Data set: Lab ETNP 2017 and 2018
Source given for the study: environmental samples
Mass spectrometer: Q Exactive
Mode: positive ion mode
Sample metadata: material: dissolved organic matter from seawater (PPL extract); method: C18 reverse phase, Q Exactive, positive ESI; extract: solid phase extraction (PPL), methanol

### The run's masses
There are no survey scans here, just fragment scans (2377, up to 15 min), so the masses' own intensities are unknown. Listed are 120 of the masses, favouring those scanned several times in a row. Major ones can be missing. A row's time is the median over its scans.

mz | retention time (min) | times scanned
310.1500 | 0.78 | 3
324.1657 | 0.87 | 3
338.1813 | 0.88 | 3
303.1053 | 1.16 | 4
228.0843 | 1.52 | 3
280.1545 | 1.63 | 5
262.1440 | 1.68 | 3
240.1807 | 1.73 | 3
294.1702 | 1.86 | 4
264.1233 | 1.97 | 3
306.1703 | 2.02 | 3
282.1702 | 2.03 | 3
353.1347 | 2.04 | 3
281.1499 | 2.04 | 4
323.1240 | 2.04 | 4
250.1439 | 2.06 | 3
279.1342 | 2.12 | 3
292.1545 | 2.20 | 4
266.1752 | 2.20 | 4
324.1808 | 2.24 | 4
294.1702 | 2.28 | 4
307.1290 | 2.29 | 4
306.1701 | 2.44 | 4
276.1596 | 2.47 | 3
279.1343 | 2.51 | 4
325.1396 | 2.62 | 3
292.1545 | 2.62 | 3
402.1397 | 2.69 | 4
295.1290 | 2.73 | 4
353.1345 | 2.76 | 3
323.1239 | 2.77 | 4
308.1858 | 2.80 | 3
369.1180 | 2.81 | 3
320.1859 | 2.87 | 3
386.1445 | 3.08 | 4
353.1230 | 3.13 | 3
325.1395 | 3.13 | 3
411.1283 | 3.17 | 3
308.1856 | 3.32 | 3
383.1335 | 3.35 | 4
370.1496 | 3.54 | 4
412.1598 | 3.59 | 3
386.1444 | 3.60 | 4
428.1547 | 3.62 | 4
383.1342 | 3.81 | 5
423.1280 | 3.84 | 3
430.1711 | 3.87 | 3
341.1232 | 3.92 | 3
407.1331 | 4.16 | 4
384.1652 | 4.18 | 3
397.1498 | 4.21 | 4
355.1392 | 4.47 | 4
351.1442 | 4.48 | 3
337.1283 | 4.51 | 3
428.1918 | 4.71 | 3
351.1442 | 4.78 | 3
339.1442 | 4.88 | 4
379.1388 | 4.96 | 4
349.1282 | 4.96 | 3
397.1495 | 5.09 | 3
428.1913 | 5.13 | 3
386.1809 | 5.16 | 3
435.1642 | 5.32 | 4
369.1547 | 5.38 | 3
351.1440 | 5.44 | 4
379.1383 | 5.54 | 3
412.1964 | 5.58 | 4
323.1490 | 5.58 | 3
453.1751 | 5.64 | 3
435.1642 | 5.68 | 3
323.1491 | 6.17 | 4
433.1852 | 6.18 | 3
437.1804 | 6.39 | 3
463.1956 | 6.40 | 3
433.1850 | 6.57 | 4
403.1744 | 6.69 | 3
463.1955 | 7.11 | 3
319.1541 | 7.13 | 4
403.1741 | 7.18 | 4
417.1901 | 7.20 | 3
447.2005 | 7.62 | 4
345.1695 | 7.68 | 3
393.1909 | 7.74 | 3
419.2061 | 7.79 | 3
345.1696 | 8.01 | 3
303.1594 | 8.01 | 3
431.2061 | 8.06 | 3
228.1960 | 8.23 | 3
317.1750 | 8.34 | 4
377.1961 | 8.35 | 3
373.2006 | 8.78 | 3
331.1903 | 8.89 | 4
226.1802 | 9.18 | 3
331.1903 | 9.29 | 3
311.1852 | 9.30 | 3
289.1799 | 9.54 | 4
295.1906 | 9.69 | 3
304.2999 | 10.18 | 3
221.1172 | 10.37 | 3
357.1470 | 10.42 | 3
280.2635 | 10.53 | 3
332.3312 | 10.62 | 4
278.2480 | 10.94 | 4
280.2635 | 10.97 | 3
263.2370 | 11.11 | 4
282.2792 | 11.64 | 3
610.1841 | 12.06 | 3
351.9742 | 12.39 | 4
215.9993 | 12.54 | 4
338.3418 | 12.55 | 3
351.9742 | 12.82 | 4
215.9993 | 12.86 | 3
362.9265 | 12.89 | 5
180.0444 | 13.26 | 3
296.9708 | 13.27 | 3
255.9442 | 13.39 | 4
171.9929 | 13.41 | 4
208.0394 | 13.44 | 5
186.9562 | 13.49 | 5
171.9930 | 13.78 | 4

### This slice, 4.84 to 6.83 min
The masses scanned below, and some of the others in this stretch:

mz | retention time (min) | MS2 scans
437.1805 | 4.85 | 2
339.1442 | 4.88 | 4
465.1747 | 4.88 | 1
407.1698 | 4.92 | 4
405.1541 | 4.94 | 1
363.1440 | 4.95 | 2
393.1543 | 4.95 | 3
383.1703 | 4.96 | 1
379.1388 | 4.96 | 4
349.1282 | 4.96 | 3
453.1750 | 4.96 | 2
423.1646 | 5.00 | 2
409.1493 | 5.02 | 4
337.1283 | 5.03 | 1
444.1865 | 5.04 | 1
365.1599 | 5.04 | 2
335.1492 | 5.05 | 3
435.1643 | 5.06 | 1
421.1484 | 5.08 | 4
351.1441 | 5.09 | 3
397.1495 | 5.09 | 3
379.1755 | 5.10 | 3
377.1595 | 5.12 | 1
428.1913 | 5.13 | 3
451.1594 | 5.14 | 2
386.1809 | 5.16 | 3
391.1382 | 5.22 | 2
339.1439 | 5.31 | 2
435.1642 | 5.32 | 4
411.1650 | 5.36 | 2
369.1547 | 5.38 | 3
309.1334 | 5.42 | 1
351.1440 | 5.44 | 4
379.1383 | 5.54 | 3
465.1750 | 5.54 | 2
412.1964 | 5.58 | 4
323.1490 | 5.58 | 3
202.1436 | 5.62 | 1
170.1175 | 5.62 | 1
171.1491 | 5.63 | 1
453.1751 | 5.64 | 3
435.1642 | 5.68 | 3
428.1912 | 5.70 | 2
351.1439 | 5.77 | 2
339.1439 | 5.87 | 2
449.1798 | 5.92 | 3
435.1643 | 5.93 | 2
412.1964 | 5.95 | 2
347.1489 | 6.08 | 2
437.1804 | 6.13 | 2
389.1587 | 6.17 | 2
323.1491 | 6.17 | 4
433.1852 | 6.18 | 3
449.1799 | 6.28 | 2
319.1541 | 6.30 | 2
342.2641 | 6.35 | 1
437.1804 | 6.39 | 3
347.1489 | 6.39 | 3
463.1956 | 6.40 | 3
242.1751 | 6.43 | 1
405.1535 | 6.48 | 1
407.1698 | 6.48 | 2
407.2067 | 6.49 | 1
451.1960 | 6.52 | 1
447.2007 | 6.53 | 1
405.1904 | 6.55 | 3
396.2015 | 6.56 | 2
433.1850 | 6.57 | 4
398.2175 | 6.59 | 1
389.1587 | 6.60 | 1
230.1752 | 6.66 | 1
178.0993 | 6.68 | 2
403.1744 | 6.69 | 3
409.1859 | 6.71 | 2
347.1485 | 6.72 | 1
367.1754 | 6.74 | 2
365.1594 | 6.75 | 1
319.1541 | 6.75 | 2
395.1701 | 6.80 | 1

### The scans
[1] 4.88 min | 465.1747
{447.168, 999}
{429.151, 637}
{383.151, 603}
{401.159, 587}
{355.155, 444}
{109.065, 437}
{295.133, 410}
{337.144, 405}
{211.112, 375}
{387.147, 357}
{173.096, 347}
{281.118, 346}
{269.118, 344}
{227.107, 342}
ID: Tentative composition C23H29O10+. A better scan would help confirm this. Confidence 0.72.
Annotated peaks:
109.065 = C7H9O+
173.096 = C12H13O+
211.112 = C15H15O+
227.107 = C15H15O2+
269.118 = C17H17O3+
281.118 = C18H17O3+
295.133 = C19H19O3+
337.144 = C21H21O4+
355.155 = C21H23O5+
401.159 = C22H25O7+ (loss of CH2O2 + H2O)

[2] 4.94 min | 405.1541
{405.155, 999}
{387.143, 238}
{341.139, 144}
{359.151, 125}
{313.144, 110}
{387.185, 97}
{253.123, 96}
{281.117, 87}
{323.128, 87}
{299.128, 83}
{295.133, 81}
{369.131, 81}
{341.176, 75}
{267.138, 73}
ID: Tentative composition C21H25O8+. A better scan would help confirm this. Confidence 0.79.
Annotated peaks:
253.123 = C17H17O2+
267.138 = C18H19O2+
281.117 = C18H17O3+
295.133 = C19H19O3+
299.128 = C18H19O4+
313.144 = C19H21O4+ (loss of C2H4O4)
323.128 = C20H19O4+
341.139 = C20H21O5+ (loss of CH2O2 + H2O)
387.143 = C21H23O7+ (loss of H2O)
405.155 = C21H25O8+ (precursor)

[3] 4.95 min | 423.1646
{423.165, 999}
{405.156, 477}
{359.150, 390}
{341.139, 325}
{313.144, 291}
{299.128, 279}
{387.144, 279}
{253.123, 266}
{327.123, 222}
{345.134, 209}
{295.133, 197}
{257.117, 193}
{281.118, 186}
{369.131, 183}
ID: Likely formula C21H26O9 ([M+H]+, ion C21H27O9+). Confidence 0.92.
Annotated peaks:
253.123 = C17H17O2+
257.117 = C16H17O3+
281.118 = C18H17O3+
295.133 = C19H19O3+
299.128 = C18H19O4+
313.144 = C19H21O4+
327.123 = C19H19O5+
341.139 = C20H21O5+
345.134 = C19H21O6+ (loss of C2H6O3)
359.150 = C20H23O6+ (loss of CH2O2 + H2O)
387.144 = C21H23O7+ (loss of 2 H2O)
423.165 = C21H27O9+ (precursor)

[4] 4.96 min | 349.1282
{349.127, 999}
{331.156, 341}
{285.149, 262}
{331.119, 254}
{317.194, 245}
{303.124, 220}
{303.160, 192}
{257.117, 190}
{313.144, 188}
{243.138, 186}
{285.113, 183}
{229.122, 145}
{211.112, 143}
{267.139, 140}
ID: Likely formula C18H20O7 ([M+H]+, ion C18H21O7+). Confidence 0.79.
Annotated peaks:
211.112 = C15H15O+
229.122 = C15H17O2+
243.138 = C16H19O2+
257.117 = C16H17O3+ (loss of C2H4O4)
285.113 = C17H17O4+ (loss of CH2O2 + H2O)
303.124 = C17H19O5+ (loss of CH2O2)
331.119 = C18H19O6+ (loss of H2O)
349.127 = C18H21O7+ (precursor)

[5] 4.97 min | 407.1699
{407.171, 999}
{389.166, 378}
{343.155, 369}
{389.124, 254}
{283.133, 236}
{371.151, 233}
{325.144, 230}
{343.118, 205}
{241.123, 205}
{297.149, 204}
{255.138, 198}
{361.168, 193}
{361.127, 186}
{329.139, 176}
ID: Likely formula C21H26O8 ([M+H]+, ion C21H27O8+). Confidence 0.75.
Annotated peaks:
241.123 = C16H17O2+
255.138 = C17H19O2+
283.133 = C18H19O3+
297.149 = C19H21O3+
325.144 = C20H21O4+
329.139 = C19H21O5+ (loss of C2H6O3)
343.118 = C19H19O6+
343.155 = C20H23O5+ (loss of CH2O2 + H2O)
407.171 = C21H27O8+ (precursor)

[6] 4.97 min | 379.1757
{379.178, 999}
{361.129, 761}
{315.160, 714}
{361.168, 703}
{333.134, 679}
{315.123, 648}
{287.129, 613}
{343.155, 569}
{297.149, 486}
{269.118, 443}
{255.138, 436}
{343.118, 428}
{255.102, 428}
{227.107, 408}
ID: Likely formula C20H26O7 ([M+H]+, ion C20H27O7+). Confidence 0.92.
Annotated peaks:
227.107 = C15H15O2+
255.138 = C17H19O2+
269.118 = C17H17O3+
287.129 = C17H19O4+ (loss of C3H8O3)
297.149 = C19H21O3+
315.123 = C18H19O5+
315.160 = C19H23O4+ (loss of CH2O2 + H2O)
333.134 = C18H21O6+ (loss of C2H6O)
343.155 = C20H23O5+ (loss of 2 H2O)
379.178 = C20H27O7+ (precursor)

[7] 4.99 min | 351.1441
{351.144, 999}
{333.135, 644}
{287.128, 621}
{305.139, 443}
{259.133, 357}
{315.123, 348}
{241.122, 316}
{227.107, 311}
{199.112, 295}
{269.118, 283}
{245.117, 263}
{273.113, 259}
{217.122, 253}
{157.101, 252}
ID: Likely formula C18H22O7 ([M+H]+, ion C18H23O7+). Confidence 0.89.
Annotated peaks:
157.101 = C12H13+
199.112 = C14H15O+
217.122 = C14H17O2+
227.107 = C15H15O2+
241.122 = C16H17O2+
245.117 = C15H17O3+
259.133 = C16H19O3+ (loss of C2H4O4)
269.118 = C17H17O3+
273.113 = C16H17O4+ (loss of C2H6O3)
287.128 = C17H19O4+ (loss of CH2O2 + H2O)
305.139 = C17H21O5+ (loss of CH2O2)
315.123 = C18H19O5+ (loss of 2 H2O)
351.144 = C18H23O7+ (precursor)

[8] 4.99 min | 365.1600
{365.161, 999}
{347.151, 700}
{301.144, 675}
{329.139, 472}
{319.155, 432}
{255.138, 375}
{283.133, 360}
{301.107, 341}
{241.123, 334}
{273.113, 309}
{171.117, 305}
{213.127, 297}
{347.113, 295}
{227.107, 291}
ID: Likely formula C19H24O7 ([M+H]+, ion C19H25O7+). Confidence 0.90.
Annotated peaks:
171.117 = C13H15+
213.127 = C15H17O+
227.107 = C15H15O2+
241.123 = C16H17O2+
255.138 = C17H19O2+
273.113 = C16H17O4+ (loss of C3H8O3)
283.133 = C18H19O3+
301.107 = C17H17O5+
301.144 = C18H21O4+ (loss of CH2O2 + H2O)
319.155 = C18H23O5+ (loss of CH2O2)
329.139 = C19H21O5+ (loss of 2 H2O)
365.161 = C19H25O7+ (precursor)

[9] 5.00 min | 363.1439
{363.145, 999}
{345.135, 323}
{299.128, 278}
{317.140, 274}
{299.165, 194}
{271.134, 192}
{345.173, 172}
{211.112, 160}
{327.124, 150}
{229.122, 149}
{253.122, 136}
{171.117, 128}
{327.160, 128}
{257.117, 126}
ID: Ion formula C19H23O7+; adduct and structure open. May be an in-source fragment. Confidence 1.00.
Annotated peaks:
171.117 = C13H15+
211.112 = C15H15O+
229.122 = C15H17O2+
253.122 = C17H17O2+
257.117 = C16H17O3+
271.134 = C17H19O3+ (loss of C2H4O4)
299.128 = C18H19O4+ (loss of CH2O2 + H2O)
327.124 = C19H19O5+ (loss of 2 H2O)
363.145 = C19H23O7+ (precursor)

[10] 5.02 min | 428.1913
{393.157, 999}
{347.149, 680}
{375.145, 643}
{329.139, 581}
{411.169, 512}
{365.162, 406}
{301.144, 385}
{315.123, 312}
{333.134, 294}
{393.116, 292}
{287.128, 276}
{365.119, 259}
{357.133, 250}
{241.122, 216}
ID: Likely formula C20H26O9 ([M+NH4]+, ion C20H30NO9+). Confidence 0.97.
Annotated peaks:
287.128 = C17H19O4+
301.144 = C18H21O4+
315.123 = C18H19O5+
329.139 = C19H21O5+
333.134 = C18H21O6+
347.149 = C19H23O6+
357.133 = C20H21O6+
375.145 = C20H23O7+ (loss of 2 H2O + NH3)

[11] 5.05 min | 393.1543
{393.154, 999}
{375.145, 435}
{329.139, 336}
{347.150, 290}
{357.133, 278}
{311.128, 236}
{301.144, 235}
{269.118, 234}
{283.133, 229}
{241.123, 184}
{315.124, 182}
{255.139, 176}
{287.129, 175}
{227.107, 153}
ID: Ion formula C20H25O8+; adduct and structure open. Confidence 1.00.
Annotated peaks:
227.107 = C15H15O2+
241.123 = C16H17O2+
255.139 = C17H19O2+
269.118 = C17H17O3+
283.133 = C18H19O3+
287.129 = C17H19O4+
301.144 = C18H21O4+ (loss of C2H4O4)
311.128 = C19H19O4+
315.124 = C18H19O5+ (loss of C2H6O3)
329.139 = C19H21O5+ (loss of CH2O2 + H2O)
357.133 = C20H21O6+ (loss of 2 H2O)
393.154 = C20H25O8+ (precursor)

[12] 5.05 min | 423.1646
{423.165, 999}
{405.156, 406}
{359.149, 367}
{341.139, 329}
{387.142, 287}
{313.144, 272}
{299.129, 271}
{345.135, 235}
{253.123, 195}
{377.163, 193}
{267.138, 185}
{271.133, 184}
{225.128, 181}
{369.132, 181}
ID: Likely formula C21H26O9 ([M+H]+, ion C21H27O9+). Confidence 0.94.
Annotated peaks:
225.128 = C16H17O+
253.123 = C17H17O2+
267.138 = C18H19O2+
271.133 = C17H19O3+
299.129 = C18H19O4+
313.144 = C19H21O4+
341.139 = C20H21O5+
359.149 = C20H23O6+ (loss of CH2O2 + H2O)
423.165 = C21H27O9+ (precursor)

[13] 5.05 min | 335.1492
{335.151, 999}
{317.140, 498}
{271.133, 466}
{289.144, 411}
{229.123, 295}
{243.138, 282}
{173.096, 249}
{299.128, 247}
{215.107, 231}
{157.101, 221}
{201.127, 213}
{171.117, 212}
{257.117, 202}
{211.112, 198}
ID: Likely formula C18H22O6 ([M+H]+, ion C18H23O6+). Confidence 0.74.
Annotated peaks:
157.101 = C12H13+
171.117 = C13H15+
173.096 = C12H13O+
201.127 = C14H17O+
211.112 = C15H15O+
215.107 = C14H15O2+
229.123 = C15H17O2+
243.138 = C16H19O2+ (loss of C2H4O4)
257.117 = C16H17O3+ (loss of C2H6O3)
271.133 = C17H19O3+ (loss of CH2O2 + H2O)
289.144 = C17H21O4+ (loss of CH2O2)
299.128 = C18H19O4+ (loss of 2 H2O)
335.151 = C18H23O6+ (precursor)

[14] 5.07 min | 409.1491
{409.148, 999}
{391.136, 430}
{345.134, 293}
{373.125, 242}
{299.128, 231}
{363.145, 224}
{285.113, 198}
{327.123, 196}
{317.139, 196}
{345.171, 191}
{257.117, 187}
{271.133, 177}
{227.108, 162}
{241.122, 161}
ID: Ion formula C20H25O9+; adduct and structure open. Confidence 0.99.
Annotated peaks:
227.108 = C15H15O2+
241.122 = C16H17O2+
257.117 = C16H17O3+
271.133 = C17H19O3+
285.113 = C17H17O4+
299.128 = C18H19O4+
317.139 = C18H21O5+ (loss of C2H4O4)
327.123 = C19H19O5+
345.134 = C19H21O6+ (loss of CH2O2 + H2O)
363.145 = C19H23O7+ (loss of CH2O2)
409.148 = C20H25O9+ (precursor)

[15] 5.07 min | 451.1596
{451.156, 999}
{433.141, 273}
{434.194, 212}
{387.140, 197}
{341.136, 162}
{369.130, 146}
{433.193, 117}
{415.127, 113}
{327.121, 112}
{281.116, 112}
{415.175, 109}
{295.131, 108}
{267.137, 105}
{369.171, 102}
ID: Probably not a sample metabolite as such: calcium adduct ion, CaC17H30N3O7Na+. Confidence 0.53.

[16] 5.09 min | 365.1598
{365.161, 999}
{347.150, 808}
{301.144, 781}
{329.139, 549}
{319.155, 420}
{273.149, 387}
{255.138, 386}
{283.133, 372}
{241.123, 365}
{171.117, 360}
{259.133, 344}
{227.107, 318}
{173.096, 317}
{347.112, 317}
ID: Likely formula C19H24O7 ([M+H]+, ion C19H25O7+). Confidence 0.90.
Annotated peaks:
171.117 = C13H15+
173.096 = C12H13O+
227.107 = C15H15O2+
241.123 = C16H17O2+
255.138 = C17H19O2+
259.133 = C16H19O3+
273.149 = C17H21O3+ (loss of C2H4O4)
283.133 = C18H19O3+
301.144 = C18H21O4+ (loss of CH2O2 + H2O)
319.155 = C18H23O5+ (loss of CH2O2)
329.139 = C19H21O5+ (loss of 2 H2O)
365.161 = C19H25O7+ (precursor)

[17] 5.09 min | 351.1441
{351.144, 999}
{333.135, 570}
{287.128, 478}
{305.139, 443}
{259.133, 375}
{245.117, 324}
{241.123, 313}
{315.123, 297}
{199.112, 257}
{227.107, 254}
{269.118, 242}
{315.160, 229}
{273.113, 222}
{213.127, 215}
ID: Likely formula C18H22O7 ([M+H]+, ion C18H23O7+). Confidence 0.89.
Annotated peaks:
199.112 = C14H15O+
213.127 = C15H17O+
227.107 = C15H15O2+
241.123 = C16H17O2+
245.117 = C15H17O3+
259.133 = C16H19O3+ (loss of C2H4O4)
269.118 = C17H17O3+
273.113 = C16H17O4+ (loss of C2H6O3)
287.128 = C17H19O4+ (loss of CH2O2 + H2O)
305.139 = C17H21O5+ (loss of CH2O2)
315.123 = C18H19O5+ (loss of 2 H2O)
351.144 = C18H23O7+ (precursor)

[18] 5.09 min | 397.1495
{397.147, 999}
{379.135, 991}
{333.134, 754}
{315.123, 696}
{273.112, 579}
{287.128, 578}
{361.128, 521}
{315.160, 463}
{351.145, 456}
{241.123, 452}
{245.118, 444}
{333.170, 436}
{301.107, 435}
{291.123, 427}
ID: Likely formula C19H24O9 ([M+H]+, ion C19H25O9+). Confidence 0.96.
Annotated peaks:
241.123 = C16H17O2+
245.118 = C15H17O3+
273.112 = C16H17O4+
287.128 = C17H19O4+
291.123 = C16H19O5+
301.107 = C17H17O5+
315.123 = C18H19O5+
333.134 = C18H21O6+ (loss of CH2O2 + H2O)
351.145 = C18H23O7+ (loss of CH2O2)
361.128 = C19H21O7+ (loss of 2 H2O)
397.147 = C19H25O9+ (precursor)

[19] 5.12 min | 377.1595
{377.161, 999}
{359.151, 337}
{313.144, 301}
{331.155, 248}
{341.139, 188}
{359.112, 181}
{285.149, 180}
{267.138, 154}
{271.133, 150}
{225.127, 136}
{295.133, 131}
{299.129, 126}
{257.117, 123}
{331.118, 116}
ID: Likely formula C20H24O7 ([M+H]+, ion C20H25O7+). Confidence 0.77.
Annotated peaks:
225.127 = C16H17O+
257.117 = C16H17O3+
267.138 = C18H19O2+
271.133 = C17H19O3+
285.149 = C18H21O3+ (loss of C2H4O4)
295.133 = C19H19O3+
313.144 = C19H21O4+ (loss of CH2O2 + H2O)
331.118 = C18H19O6+ (loss of C2H6O)
331.155 = C19H23O5+ (loss of CH2O2)
341.139 = C20H21O5+ (loss of 2 H2O)
377.161 = C20H25O7+ (precursor)
Possible structures for C20H24O7 [M+H]+ (probability):
Ailanthone, C=C1C(O)C2(O)OCC34C(CC5C(C)=CC(=O)C(O)C5(C)C23)OC(=O)CC14 (0.07)
CC1C(=O)OC2CC34C5CC(C(C)(C)C)C36CC(=O)OC6OC4(C(=O)O5)C21 (0.05)
Shinjudilactone, CC1=CC(=O)C(O)C2(C)C1CC1OC(=O)CC3C(C)C4(O)C(=O)OCC13C42 (0.05)
other (0.83)

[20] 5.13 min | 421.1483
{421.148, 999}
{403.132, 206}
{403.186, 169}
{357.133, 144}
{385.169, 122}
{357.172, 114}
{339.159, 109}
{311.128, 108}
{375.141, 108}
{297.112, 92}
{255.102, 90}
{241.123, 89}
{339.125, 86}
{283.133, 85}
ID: Ion formula C21H25O9+; adduct and structure open. Confidence 0.92.
Annotated peaks:
241.123 = C16H17O2+
255.102 = C16H15O3+
283.133 = C18H19O3+
297.112 = C18H17O4+
311.128 = C19H19O4+
357.133 = C20H21O6+ (loss of CH2O2 + H2O)
421.148 = C21H25O9+ (precursor)

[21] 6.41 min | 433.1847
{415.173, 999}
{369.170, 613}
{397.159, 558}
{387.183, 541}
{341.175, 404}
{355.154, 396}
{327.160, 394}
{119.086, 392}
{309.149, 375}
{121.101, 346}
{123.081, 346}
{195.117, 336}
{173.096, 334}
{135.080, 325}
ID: Precursor loses CH2O2 + H2O to 369.170. Small ions: 135.080 C9H11O+, 123.081 C8H11O+, 121.101 C9H13+, 119.086 C9H11+. Formula: undetermined. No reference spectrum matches.

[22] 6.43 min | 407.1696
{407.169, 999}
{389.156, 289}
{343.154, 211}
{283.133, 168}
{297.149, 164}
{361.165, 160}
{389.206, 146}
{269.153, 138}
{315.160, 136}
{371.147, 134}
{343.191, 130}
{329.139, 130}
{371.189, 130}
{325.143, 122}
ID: Likely formula C21H26O8 ([M+H]+, ion C21H27O8+). Confidence 0.84.
Annotated peaks:
269.153 = C18H21O2+
283.133 = C18H19O3+
297.149 = C19H21O3+
315.160 = C19H23O4+ (loss of C2H4O4)
329.139 = C19H21O5+ (loss of C2H6O3)
343.154 = C20H23O5+ (loss of CH2O2 + H2O)
361.165 = C20H25O6+ (loss of CH2O2)
407.169 = C21H27O8+ (precursor)

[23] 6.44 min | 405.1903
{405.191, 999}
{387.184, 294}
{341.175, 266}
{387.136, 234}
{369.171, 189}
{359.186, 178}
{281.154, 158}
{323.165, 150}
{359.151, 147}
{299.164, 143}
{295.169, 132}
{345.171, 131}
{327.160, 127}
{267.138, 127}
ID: Likely formula C22H28O7 ([M+H]+, ion C22H29O7+). Confidence 0.83.
Annotated peaks:
267.138 = C18H19O2+
281.154 = C19H21O2+
295.169 = C20H23O2+
299.164 = C19H23O3+
323.165 = C21H23O3+
327.160 = C20H23O4+ (loss of C2H6O3)
341.175 = C21H25O4+ (loss of CH2O2 + H2O)
359.186 = C21H27O5+ (loss of CH2O2)
405.191 = C22H29O7+ (precursor)

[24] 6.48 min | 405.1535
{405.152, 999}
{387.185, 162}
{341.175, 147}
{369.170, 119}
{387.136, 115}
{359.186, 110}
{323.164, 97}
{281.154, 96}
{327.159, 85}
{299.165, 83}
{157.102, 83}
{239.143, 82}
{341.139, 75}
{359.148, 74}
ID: Tentative composition C21H25O8+. This ion alone may not settle the call. Confidence 0.77.
Annotated peaks:
157.102 = C12H13+
239.143 = C17H19O+
281.154 = C19H21O2+
299.165 = C19H23O3+
327.159 = C20H23O4+ (loss of CH2O4)
341.139 = C20H21O5+ (loss of CH2O2 + H2O)
405.152 = C21H25O8+ (precursor)

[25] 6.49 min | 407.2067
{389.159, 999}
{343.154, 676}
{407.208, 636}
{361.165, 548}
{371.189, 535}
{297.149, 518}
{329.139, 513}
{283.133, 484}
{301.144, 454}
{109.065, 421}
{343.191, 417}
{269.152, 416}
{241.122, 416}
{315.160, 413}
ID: Likely formula C22H30O7 ([M+H]+, ion C22H31O7+). Confidence 0.82.
Annotated peaks:
109.065 = C7H9O+
241.122 = C16H17O2+
297.149 = C19H21O3+
301.144 = C18H21O4+
315.160 = C19H23O4+ (loss of C3H8O3)
329.139 = C19H21O5+
343.154 = C20H23O5+
343.191 = C21H27O4+ (loss of CH2O2 + H2O)
361.165 = C20H25O6+ (loss of C2H6O)
407.208 = C22H31O7+ (precursor)

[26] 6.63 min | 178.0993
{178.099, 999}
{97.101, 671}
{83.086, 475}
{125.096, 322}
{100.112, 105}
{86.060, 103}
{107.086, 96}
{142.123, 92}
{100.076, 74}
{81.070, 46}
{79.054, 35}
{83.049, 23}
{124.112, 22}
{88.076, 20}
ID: Tentatively 8-chlorooctanamide, NC(=O)CCCCCCCCl (C8H16ClNO, [M+H]+). Confidence 0.64. Likely class: Fatty Acyls.
Annotated peaks:
79.054 = C6H7+
81.070 = C6H9+
83.086 = C6H11+ (loss of C2H6ClNO)
86.060 = C4H8NO+ (loss of C4H9Cl)
97.101 = C7H13+ (loss of CH4ClNO)
100.076 = C5H10NO+ (loss of C3H7Cl)
100.112 = C6H14N+ (loss of C2H3ClO)
142.123 = C8H16NO+ (loss of HCl)
178.099 = C8H17ClNO+ (precursor)
Possible structures for C8H16ClNO [M+H]+ (probability):
8-chlorooctanamide, NC(=O)CCCCCCCCl (0.64)
other (0.36)

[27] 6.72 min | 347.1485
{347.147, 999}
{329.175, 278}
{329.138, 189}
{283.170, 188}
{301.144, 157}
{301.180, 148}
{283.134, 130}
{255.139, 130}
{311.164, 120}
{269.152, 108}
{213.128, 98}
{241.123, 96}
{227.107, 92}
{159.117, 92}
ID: Likely formula C19H22O6 ([M+H]+, ion C19H23O6+). Confidence 0.92.
Annotated peaks:
159.117 = C12H15+
213.128 = C15H17O+
227.107 = C15H15O2+
241.123 = C16H17O2+
255.139 = C17H19O2+ (loss of C2H4O4)
283.134 = C18H19O3+ (loss of CH2O2 + H2O)
301.144 = C18H21O4+ (loss of CH2O2)
329.138 = C19H21O5+ (loss of H2O)
347.147 = C19H23O6+ (precursor)

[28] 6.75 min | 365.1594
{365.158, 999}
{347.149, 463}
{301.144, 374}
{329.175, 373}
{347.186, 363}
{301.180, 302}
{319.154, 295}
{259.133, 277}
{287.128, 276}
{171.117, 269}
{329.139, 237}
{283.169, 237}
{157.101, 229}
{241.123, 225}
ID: Likely formula C19H24O7 ([M+H]+, ion C19H25O7+). Confidence 0.88.
Annotated peaks:
157.101 = C12H13+
171.117 = C13H15+
241.123 = C16H17O2+
259.133 = C16H19O3+
287.128 = C17H19O4+ (loss of C2H6O3)
301.144 = C18H21O4+ (loss of CH2O2 + H2O)
319.154 = C18H23O5+ (loss of CH2O2)
329.139 = C19H21O5+ (loss of 2 H2O)
347.149 = C19H23O6+ (loss of H2O)
365.158 = C19H25O7+ (precursor)

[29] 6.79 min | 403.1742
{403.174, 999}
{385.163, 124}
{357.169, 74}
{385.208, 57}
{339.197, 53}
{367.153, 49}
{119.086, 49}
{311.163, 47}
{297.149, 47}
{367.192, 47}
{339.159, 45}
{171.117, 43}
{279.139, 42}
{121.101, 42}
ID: Tentative composition C22H27O7+. A better scan would help confirm this. Confidence 0.86.
Annotated peaks:
119.086 = C9H11+
121.101 = C9H13+
171.117 = C13H15+
279.139 = C19H19O2+
297.149 = C19H21O3+
311.163 = C20H23O3+ (loss of C2H4O4)
339.159 = C21H23O4+ (loss of CH2O2 + H2O)
357.169 = C21H25O5+ (loss of CH2O2)
403.174 = C22H27O7+ (precursor)

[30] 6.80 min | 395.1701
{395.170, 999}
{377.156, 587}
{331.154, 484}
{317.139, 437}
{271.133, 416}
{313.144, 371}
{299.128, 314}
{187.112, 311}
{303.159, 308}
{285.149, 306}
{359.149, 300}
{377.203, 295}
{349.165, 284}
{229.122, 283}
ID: Likely formula C20H26O8 ([M+H]+, ion C20H27O8+). Confidence 0.95.
Annotated peaks:
187.112 = C13H15O+
229.122 = C15H17O2+
271.133 = C17H19O3+
285.149 = C18H21O3+
299.128 = C18H19O4+
303.159 = C18H23O4+ (loss of C2H4O4)
313.144 = C19H21O4+
317.139 = C18H21O5+ (loss of C2H6O3)
331.154 = C19H23O5+ (loss of CH2O2 + H2O)
349.165 = C19H25O6+ (loss of CH2O2)
359.149 = C20H23O6+ (loss of 2 H2O)
395.170 = C20H27O8+ (precursor)

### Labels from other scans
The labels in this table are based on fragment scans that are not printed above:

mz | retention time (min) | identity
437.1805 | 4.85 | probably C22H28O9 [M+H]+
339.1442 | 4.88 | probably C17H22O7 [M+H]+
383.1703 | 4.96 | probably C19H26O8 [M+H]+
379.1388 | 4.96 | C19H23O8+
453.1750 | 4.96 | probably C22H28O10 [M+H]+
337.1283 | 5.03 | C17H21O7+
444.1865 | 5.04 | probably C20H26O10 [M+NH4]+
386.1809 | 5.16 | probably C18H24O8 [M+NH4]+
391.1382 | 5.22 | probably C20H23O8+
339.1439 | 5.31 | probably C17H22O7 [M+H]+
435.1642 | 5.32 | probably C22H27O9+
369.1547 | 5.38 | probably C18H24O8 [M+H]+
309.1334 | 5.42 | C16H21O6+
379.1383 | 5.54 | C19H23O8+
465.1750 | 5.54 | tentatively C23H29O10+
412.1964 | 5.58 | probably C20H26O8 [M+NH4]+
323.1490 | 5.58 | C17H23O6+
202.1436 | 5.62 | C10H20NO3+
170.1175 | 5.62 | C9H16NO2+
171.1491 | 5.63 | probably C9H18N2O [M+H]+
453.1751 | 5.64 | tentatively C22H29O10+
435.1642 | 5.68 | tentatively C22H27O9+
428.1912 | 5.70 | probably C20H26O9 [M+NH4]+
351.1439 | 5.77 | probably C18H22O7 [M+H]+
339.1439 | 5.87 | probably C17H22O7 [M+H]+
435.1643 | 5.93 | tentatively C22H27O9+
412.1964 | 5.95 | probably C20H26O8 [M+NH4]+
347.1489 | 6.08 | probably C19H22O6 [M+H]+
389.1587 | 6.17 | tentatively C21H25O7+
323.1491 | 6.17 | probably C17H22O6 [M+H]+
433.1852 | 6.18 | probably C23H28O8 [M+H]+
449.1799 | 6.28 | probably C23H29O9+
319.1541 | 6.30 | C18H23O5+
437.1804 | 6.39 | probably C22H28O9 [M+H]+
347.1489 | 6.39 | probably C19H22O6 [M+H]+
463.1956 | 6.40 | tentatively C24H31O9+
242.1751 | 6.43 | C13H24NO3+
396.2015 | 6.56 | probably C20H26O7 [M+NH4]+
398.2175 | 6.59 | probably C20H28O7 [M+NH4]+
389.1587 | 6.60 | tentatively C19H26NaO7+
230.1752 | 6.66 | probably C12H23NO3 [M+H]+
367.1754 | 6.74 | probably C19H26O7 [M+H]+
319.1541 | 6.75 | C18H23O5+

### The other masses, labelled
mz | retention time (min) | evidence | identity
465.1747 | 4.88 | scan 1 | tentatively C23H29O10+
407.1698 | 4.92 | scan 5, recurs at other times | probably C21H26O8 [M+H]+ (perhaps background, or a peak's tail)
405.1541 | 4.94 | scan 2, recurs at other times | tentatively C21H25O8+ (perhaps background, or a peak's tail)
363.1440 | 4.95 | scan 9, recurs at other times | C19H23O7+ (perhaps background, or a peak's tail)
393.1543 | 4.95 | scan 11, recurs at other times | C20H25O8+ (perhaps background, or a peak's tail)
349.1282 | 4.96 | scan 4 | probably C18H20O7 [M+H]+
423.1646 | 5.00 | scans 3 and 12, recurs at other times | probably C21H26O9 [M+H]+ (perhaps background, or a peak's tail)
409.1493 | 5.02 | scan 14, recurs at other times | C20H25O9+ (perhaps background, or a peak's tail)
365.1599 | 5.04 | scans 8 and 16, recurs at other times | probably C19H24O7 [M+H]+ (perhaps background, or a peak's tail)
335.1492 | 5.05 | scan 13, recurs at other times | probably C18H22O6 [M+H]+ (perhaps background, or a peak's tail)
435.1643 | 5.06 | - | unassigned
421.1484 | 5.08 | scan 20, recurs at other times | C21H25O9+ (perhaps background, or a peak's tail)
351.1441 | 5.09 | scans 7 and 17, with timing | probably [M+H-H2O]+ of the molecule that gives 386.1809 (C18H24O8)
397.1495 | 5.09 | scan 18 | probably C19H24O9 [M+H]+
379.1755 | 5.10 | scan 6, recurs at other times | probably C20H26O7 [M+H]+ (perhaps background, or a peak's tail)
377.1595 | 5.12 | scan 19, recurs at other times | probably C20H24O7 [M+H]+ (perhaps background, or a peak's tail)
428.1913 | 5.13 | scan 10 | probably C20H26O9 [M+NH4]+
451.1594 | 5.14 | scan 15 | probably a calcium adduct ion
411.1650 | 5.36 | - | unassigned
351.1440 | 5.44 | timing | probably [M+H-H2O]+ of the molecule that gives 369.1547 (C18H24O8)
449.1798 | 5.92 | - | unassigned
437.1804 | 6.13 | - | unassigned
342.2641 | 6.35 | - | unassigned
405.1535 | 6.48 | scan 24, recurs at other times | tentatively C21H25O8+ (perhaps background, or a peak's tail)
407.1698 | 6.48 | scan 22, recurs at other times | probably C21H26O8 [M+H]+ (perhaps background, or a peak's tail)
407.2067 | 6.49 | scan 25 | probably C22H30O7 [M+H]+
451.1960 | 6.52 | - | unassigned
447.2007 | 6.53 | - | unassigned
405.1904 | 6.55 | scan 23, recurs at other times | probably C22H28O7 [M+H]+ (perhaps background, or a peak's tail)
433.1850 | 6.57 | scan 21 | unassigned
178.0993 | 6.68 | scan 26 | tentatively 8-chlorooctanamide, C8H16ClNO [M+H]+
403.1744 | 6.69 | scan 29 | tentatively C22H27O7+
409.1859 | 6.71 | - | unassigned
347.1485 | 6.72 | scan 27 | probably C19H22O6 [M+H]+
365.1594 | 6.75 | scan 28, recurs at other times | probably C19H24O7 [M+H]+ (perhaps background, or a peak's tail)
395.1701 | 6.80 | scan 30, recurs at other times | probably C20H26O8 [M+H]+ (perhaps background, or a peak's tail)

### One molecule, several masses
- At 5.16 min, 2 masses probably come from one molecule, C18H24O8: 386.1809 [M+NH4]+ and 351.1441 [M+H-H2O]+.
- At 5.38 min, 2 masses probably come from one molecule, C18H24O8: 369.1547 [M+H]+ and 351.1440 [M+H-H2O]+.